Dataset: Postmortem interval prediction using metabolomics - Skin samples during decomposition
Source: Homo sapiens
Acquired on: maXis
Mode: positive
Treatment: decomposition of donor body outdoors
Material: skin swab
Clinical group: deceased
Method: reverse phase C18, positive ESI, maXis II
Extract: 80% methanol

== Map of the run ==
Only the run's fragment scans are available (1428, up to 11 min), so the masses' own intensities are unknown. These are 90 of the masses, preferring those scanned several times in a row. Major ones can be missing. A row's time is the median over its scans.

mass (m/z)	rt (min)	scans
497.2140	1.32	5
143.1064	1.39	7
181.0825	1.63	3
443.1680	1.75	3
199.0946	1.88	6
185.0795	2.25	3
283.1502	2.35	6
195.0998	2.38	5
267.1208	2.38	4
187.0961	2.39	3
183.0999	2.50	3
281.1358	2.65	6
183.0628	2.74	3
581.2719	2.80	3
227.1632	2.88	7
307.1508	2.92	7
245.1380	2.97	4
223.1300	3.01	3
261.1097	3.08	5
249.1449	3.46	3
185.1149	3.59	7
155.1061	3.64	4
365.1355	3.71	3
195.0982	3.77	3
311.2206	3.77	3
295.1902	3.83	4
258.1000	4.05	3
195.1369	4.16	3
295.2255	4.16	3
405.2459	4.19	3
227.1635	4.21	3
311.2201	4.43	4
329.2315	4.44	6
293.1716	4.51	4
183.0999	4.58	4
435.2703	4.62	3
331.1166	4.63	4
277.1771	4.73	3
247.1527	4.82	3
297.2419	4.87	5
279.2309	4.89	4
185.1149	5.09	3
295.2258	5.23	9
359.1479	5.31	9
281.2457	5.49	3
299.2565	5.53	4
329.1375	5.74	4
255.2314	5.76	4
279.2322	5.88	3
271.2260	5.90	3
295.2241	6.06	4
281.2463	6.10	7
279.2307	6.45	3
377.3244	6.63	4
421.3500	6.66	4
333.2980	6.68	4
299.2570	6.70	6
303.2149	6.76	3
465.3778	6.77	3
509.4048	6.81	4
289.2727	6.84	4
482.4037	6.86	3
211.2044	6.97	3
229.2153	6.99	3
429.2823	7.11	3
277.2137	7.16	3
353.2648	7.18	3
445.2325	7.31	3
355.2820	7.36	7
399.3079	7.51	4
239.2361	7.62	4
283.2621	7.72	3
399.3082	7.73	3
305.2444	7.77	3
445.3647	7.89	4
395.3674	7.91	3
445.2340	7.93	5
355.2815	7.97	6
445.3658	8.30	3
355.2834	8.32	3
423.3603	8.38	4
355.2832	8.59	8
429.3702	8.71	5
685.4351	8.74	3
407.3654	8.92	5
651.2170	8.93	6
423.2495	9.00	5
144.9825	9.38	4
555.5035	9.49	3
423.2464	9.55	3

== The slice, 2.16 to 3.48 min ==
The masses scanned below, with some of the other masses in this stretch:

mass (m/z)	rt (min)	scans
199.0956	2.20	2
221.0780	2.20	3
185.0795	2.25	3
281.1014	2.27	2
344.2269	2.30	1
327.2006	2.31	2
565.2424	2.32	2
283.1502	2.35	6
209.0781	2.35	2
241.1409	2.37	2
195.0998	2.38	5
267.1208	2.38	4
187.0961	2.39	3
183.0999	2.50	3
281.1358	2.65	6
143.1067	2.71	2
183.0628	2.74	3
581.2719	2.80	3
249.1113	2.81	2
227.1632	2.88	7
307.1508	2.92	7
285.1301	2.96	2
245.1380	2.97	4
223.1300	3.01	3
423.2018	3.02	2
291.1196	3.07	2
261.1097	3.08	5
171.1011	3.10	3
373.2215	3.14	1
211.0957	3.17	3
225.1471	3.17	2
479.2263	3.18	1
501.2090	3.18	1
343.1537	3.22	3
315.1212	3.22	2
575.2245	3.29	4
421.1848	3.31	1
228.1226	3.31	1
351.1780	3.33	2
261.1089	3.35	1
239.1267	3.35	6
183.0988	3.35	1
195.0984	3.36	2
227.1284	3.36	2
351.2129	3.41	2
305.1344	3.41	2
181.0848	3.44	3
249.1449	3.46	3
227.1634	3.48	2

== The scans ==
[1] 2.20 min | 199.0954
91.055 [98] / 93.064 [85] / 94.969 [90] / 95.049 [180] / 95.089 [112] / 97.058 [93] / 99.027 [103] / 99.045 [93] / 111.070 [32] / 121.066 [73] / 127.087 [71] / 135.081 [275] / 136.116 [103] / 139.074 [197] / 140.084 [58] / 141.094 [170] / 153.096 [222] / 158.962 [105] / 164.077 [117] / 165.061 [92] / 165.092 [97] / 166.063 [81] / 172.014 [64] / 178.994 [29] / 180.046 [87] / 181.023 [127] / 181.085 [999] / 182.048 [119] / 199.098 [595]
Composition C10H15O4+; not identified further.
Peak assignments: 199.098 = C10H15O4+ precursor; 181.085 = C10H13O3+; 139.074 = C8H11O2+; 135.081 = C9H11O+; 121.066 = C8H9O+; 99.045 = C5H7O2+; 95.049 = C6H7O+; 91.055 = C7H7+

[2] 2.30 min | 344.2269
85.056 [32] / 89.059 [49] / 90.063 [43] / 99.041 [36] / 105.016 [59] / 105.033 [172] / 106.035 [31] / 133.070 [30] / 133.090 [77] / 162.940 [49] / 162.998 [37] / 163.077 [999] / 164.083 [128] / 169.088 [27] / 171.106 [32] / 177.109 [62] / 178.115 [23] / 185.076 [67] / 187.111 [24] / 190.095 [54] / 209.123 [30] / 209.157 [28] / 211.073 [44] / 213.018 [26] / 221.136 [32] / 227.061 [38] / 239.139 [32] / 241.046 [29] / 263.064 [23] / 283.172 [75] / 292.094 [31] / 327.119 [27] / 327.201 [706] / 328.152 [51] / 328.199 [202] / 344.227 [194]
Composition C14H34NO8+; not identified further. Class: Organooxygen compounds.
Peak assignments: 344.227 = C14H34NO8+ precursor; 328.199 = C13H30NO8+; 327.201 = C14H31O8+; 283.172 = C12H27O7+; 163.077 = C10H11O2+; 105.033 = C7H5O+; 89.059 = C4H9O2+

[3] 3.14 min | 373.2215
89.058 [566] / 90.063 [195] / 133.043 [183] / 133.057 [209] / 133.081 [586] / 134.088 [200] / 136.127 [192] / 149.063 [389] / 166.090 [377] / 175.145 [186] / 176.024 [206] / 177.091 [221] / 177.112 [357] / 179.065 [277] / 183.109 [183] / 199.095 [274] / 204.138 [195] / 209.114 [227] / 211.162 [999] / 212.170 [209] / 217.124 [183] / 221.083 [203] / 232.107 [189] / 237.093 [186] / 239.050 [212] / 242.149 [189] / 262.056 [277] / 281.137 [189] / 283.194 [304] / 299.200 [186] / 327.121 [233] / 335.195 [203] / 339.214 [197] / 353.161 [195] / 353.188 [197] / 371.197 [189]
Best ion formula, uncertain: C19H33O7+. A better scan would help confirm this. Much of the strong signal is not assigned to this ion.

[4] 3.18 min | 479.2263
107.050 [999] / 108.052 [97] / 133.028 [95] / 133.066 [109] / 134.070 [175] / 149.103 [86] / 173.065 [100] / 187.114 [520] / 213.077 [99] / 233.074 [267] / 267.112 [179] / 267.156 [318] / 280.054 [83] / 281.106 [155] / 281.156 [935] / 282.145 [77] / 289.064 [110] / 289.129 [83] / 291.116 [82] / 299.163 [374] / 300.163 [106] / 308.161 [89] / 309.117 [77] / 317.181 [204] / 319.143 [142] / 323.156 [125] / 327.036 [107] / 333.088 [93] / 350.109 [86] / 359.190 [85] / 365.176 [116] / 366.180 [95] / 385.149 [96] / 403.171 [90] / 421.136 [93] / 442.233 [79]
Best ion formula, uncertain: C25H35O9+. A better scan would help confirm this.
Ranked candidates for C25H34O9 [M+H]+: OCC1OC(OC(CCc2ccc(O)cc2)CC(O)CCc2ccc(O)cc2)C(O)C(O)C1O 0.24; OCC1OC(OC(CCCCc2ccc(O)c(O)c2)CCc2ccc(O)cc2)C(O)C(O)C1O 0.03; none of these 0.73
Peak assignments: 403.171 = C22H27O7+; 385.149 = C18H25O9+; 365.176 = C23H25O4+; 309.117 = C12H21O9+; 299.163 = C19H23O3+; 289.129 = C13H21O7+; 281.156 = C19H21O2+; 213.077 = C10H13O5+; 187.114 = C13H15O+; 133.066 = C9H9O+; 133.028 = C8H5O2+; 107.050 = C7H7O+

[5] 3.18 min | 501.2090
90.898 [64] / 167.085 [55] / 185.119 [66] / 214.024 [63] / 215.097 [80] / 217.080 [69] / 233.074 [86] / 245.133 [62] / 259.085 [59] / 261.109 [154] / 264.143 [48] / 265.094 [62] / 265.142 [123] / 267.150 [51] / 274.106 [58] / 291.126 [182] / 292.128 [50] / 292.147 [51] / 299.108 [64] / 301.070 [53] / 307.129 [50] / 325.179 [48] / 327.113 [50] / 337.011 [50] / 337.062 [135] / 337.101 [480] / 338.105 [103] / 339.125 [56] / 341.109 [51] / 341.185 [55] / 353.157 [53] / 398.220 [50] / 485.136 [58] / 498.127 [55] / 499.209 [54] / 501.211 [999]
Best ion formula, uncertain: C25H34NaO9+. This ion alone may not settle the call.
Peak assignments: 337.101 = C18H18NaO5+; 307.129 = C18H20NaO3+; 299.108 = C12H20NaO7+; 291.126 = C16H19O5+; 265.094 = C10H17O8+; 261.109 = C13H18NaO4+; 185.119 = C10H17O3+

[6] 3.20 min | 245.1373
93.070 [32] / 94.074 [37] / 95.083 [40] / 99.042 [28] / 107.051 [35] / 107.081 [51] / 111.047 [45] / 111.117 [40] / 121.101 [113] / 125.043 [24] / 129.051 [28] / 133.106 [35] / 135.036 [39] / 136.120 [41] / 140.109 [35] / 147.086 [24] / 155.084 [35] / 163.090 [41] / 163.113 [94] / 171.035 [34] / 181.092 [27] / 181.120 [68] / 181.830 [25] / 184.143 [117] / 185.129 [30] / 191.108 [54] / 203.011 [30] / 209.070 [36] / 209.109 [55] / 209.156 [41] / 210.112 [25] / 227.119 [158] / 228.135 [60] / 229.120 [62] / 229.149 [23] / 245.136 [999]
Composition C12H21O5+; not identified further. A better scan would help confirm this.

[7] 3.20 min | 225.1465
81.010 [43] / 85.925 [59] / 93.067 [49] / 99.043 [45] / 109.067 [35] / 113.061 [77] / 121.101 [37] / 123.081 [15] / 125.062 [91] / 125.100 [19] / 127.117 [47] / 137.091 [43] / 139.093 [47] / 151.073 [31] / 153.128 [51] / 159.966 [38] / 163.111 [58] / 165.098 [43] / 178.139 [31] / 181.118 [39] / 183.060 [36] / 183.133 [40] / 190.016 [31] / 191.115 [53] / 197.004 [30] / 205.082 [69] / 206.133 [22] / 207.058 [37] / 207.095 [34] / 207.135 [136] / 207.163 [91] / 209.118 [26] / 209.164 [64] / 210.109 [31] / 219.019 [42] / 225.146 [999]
Best ion formula, uncertain: C13H21O3+. A better scan would help confirm this.

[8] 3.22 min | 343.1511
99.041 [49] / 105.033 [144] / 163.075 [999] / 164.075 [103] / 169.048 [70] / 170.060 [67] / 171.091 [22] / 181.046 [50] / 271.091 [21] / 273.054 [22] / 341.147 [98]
[M+H]+ of C20H22O5; a weak lead is Di(propylene glycol) dibenzoate, CC(COCC(C)OC(=O)c1ccccc1)OC(=O)c1ccccc1 or something close to it. A better scan would help confirm this.
Ranked candidates for C20H22O5 [M+H]+: Di(propylene glycol) dibenzoate, CC(COCC(C)OC(=O)c1ccccc1)OC(=O)c1ccccc1 0.39; 2-(2-benzoyloxypropoxy)propyl benzoate, CC(COC(=O)c1ccccc1)OCC(C)OC(=O)c1ccccc1 0.08; 3-(3-benzoyloxypropoxy)propyl benzoate, O=C(OCCCOCCCOC(=O)c1ccccc1)c1ccccc1 0.08; none of these 0.45
Peak assignments: 169.048 = C8H9O4+; 163.075 = C10H11O2+; 105.033 = C7H5O+

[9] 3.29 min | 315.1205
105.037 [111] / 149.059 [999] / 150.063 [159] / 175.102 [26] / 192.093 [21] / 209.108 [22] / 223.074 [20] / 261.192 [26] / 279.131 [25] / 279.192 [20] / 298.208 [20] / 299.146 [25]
Ion C18H19O5+, likely [M+H]+ of C18H18O5; structure open. A better scan would help confirm this.
Peak assignments: 149.059 = C9H9O2+

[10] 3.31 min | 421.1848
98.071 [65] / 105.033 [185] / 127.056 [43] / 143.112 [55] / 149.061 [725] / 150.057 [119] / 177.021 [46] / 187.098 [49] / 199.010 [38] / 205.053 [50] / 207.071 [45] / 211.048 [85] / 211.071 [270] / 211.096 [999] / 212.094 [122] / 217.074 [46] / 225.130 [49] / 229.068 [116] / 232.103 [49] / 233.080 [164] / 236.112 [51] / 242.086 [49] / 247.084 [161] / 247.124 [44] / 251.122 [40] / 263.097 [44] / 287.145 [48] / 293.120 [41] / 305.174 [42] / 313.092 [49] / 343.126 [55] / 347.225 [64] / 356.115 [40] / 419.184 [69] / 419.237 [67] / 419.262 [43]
Tentatively 2-(2-Hydroxyethoxy)ethyl benzoate, O=C(OCCOCCO)c1ccccc1 (C11H14O4, [2M+H]+). Class: Benzene and substituted derivatives. This ion alone may not settle the call.
Peak assignments: 313.092 = C14H17O8+; 305.174 = C18H25O4+; 287.145 = C21H19O+; 247.084 = C10H15O7+; 233.080 = C13H13O4+; 211.096 = C11H15O4+; 187.098 = C9H15O4+; 149.061 = C9H9O2+; 127.056 = C10H7+; 105.033 = C7H5O+

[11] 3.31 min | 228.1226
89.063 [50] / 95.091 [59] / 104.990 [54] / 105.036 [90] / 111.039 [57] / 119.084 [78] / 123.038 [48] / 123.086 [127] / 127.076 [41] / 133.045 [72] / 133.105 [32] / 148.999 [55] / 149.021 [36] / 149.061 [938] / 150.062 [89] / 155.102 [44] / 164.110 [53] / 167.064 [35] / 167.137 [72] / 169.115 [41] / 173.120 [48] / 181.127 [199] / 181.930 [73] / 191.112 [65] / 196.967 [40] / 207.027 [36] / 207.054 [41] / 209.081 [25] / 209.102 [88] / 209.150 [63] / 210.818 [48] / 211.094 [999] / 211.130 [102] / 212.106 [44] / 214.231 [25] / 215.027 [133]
Elutes with scan 10, and together they fit one molecule, C11H14O4, as [2M+H]+ there and [M+NH4]+ here. That would make the ion C11H18NO4+.

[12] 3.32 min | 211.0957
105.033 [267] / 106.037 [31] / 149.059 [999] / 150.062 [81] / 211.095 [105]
[M+H]+ of C11H14O4; a weak lead is 2-(2-Hydroxyethoxy)ethyl benzoate, O=C(OCCOCCO)c1ccccc1 or something close to it.
Ranked candidates for C11H14O4 [M+H]+: 2-(2-Hydroxyethoxy)ethyl benzoate, O=C(OCCOCCO)c1ccccc1 0.44; none of these 0.56
Peak assignments: 211.095 = C11H15O4+ precursor; 149.059 = C9H9O2+; 105.033 = C7H5O+

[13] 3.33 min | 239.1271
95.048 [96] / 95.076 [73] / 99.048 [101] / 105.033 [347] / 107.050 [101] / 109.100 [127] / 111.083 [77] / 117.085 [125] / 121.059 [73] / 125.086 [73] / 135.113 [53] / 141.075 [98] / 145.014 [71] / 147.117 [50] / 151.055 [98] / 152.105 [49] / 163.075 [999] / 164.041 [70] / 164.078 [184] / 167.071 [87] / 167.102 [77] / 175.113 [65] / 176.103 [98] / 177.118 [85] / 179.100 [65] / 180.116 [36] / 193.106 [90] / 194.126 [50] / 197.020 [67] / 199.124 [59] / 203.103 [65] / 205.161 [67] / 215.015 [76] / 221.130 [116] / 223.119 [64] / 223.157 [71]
Best ion formula, uncertain: C13H19O4+.
Ranked candidates for C13H18O4 [M+H]+: 1-(2-hydroxypropoxy)propan-2-yl benzoate, CC(O)COCC(C)OC(=O)c1ccccc1 0.14; 1-(1-hydroxypropan-2-yloxy)propan-2-yl benzoate, CC(CO)OCC(C)OC(=O)c1ccccc1 0.06; none of these 0.80
Peak assignments: 175.113 = C12H15O+; 167.071 = C9H11O3+; 163.075 = C10H11O2+; 151.055 = C12H7+; 147.117 = C11H15+; 109.100 = C8H13+; 107.050 = C7H7O+; 105.033 = C7H5O+; 95.048 = C6H7O+

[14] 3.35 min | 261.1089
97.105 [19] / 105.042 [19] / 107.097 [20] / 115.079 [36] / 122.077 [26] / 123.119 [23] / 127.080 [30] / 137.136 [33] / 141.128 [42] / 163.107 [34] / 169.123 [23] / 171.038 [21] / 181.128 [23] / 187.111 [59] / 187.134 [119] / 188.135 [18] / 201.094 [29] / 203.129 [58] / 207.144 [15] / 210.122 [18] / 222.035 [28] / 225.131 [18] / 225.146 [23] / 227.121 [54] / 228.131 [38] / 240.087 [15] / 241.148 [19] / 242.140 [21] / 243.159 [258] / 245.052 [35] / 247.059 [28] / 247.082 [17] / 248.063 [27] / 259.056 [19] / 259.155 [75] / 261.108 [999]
Best ion formula, uncertain: C13H18NaO4+. This ion alone may not settle the call.

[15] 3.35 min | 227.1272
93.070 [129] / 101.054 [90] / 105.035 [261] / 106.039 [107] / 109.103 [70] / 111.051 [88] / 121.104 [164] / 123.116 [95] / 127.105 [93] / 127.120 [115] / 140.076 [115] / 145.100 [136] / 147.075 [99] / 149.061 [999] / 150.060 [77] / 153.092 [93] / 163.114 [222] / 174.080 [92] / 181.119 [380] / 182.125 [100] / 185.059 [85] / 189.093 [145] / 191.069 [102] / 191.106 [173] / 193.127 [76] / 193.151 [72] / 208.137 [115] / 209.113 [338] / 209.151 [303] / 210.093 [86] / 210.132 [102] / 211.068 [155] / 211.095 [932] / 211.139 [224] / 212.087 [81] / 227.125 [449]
Best ion formula, uncertain: C12H19O4+.

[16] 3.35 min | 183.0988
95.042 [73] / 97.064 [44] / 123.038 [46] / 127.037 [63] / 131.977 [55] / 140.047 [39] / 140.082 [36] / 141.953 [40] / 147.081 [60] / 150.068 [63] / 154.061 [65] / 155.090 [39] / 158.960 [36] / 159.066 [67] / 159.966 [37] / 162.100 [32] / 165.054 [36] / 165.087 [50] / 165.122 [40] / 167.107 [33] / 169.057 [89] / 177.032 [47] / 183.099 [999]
Best ion formula, uncertain: C10H15O3+. A better scan would help confirm this.

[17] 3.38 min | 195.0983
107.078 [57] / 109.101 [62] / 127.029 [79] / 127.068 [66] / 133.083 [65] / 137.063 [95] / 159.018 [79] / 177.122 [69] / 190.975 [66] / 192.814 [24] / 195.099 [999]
Best ion formula, uncertain: C9H16NaO3+. This ion alone may not settle the call.

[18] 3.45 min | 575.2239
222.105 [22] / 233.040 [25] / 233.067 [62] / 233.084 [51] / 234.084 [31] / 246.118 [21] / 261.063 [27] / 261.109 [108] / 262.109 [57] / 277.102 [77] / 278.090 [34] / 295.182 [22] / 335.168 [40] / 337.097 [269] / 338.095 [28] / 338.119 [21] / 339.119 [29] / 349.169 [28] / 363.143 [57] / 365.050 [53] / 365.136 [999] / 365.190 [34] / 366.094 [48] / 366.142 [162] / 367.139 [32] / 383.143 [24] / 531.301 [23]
Ion C31H36NaO9+, likely [M+Na]+ of C31H36O9; structure open. A better scan would help confirm this.
Peak assignments: 261.109 = C13H18NaO4+; 233.067 = C9H13O7+

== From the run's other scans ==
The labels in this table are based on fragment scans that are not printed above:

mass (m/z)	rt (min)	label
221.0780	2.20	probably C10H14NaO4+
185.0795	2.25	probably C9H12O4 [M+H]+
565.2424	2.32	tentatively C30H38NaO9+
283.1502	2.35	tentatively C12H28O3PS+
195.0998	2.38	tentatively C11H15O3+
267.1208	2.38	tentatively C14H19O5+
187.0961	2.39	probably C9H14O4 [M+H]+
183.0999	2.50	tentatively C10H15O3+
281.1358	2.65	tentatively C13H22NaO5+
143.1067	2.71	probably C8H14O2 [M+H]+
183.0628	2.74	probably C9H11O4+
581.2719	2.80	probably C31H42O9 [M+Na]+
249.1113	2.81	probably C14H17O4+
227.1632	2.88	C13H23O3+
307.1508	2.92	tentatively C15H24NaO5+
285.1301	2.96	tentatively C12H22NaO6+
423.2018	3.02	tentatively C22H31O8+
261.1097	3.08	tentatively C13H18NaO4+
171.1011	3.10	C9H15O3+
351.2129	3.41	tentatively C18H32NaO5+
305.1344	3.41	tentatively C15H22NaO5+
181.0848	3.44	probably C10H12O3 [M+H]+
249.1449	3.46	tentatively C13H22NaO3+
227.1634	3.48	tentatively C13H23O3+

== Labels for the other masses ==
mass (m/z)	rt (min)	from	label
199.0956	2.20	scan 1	C10H15O4+
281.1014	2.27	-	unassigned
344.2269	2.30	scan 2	C14H34NO8+
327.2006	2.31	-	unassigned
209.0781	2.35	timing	probably [M+Na]+ of the molecule that gives 187.0961 (C9H14O4)
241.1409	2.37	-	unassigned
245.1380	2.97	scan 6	probably C12H21O5+
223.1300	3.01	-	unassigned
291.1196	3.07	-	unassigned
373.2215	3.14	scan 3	tentatively C19H33O7+ (the spectrum may be mixed)
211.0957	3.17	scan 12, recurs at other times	tentatively 2-(2-Hydroxyethoxy)ethyl benzoate or an isomer, C11H14O4 [M+H]+, usually a lab contaminant (perhaps background, or a peak's tail)
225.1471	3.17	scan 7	tentatively C13H21O3+
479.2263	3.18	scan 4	tentatively C25H35O9+
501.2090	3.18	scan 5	tentatively C25H34NaO9+
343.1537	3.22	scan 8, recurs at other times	tentatively Di(propylene glycol) dibenzoate or an isomer, C20H22O5 [M+H]+, usually a lab contaminant (perhaps background, or a peak's tail)
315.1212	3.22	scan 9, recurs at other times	probably C18H18O5 [M+H]+ (perhaps background, or a peak's tail)
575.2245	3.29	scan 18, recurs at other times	probably C31H36O9 [M+Na]+ (perhaps background, or a peak's tail)
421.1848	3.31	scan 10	tentatively 2-(2-Hydroxyethoxy)ethyl benzoate, C11H14O4 [2M+H]+, usually a lab contaminant
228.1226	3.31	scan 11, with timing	probably [M+NH4]+ of the molecule that gives 421.1848 (tentatively 2-(2-Hydroxyethoxy)ethyl benzoate), usually a lab contaminant
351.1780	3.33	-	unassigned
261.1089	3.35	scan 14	tentatively C13H18NaO4+
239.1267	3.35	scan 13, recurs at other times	tentatively C13H19O4+ (perhaps background, or a peak's tail)
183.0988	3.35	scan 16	tentatively C10H15O3+
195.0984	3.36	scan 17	tentatively C9H16NaO3+
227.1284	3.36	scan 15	tentatively C12H19O4+

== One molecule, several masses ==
- At 2.39 min, 2 masses probably come from one molecule, C9H14O4: 187.0961 [M+H]+ and 209.0781 [M+Na]+.
- At 3.31 min, 2 masses probably come from one molecule, tentatively 2-(2-Hydroxyethoxy)ethyl benzoate (C11H14O4), usually a lab contaminant: 421.1848 [2M+H]+ and 228.1226 [M+NH4]+.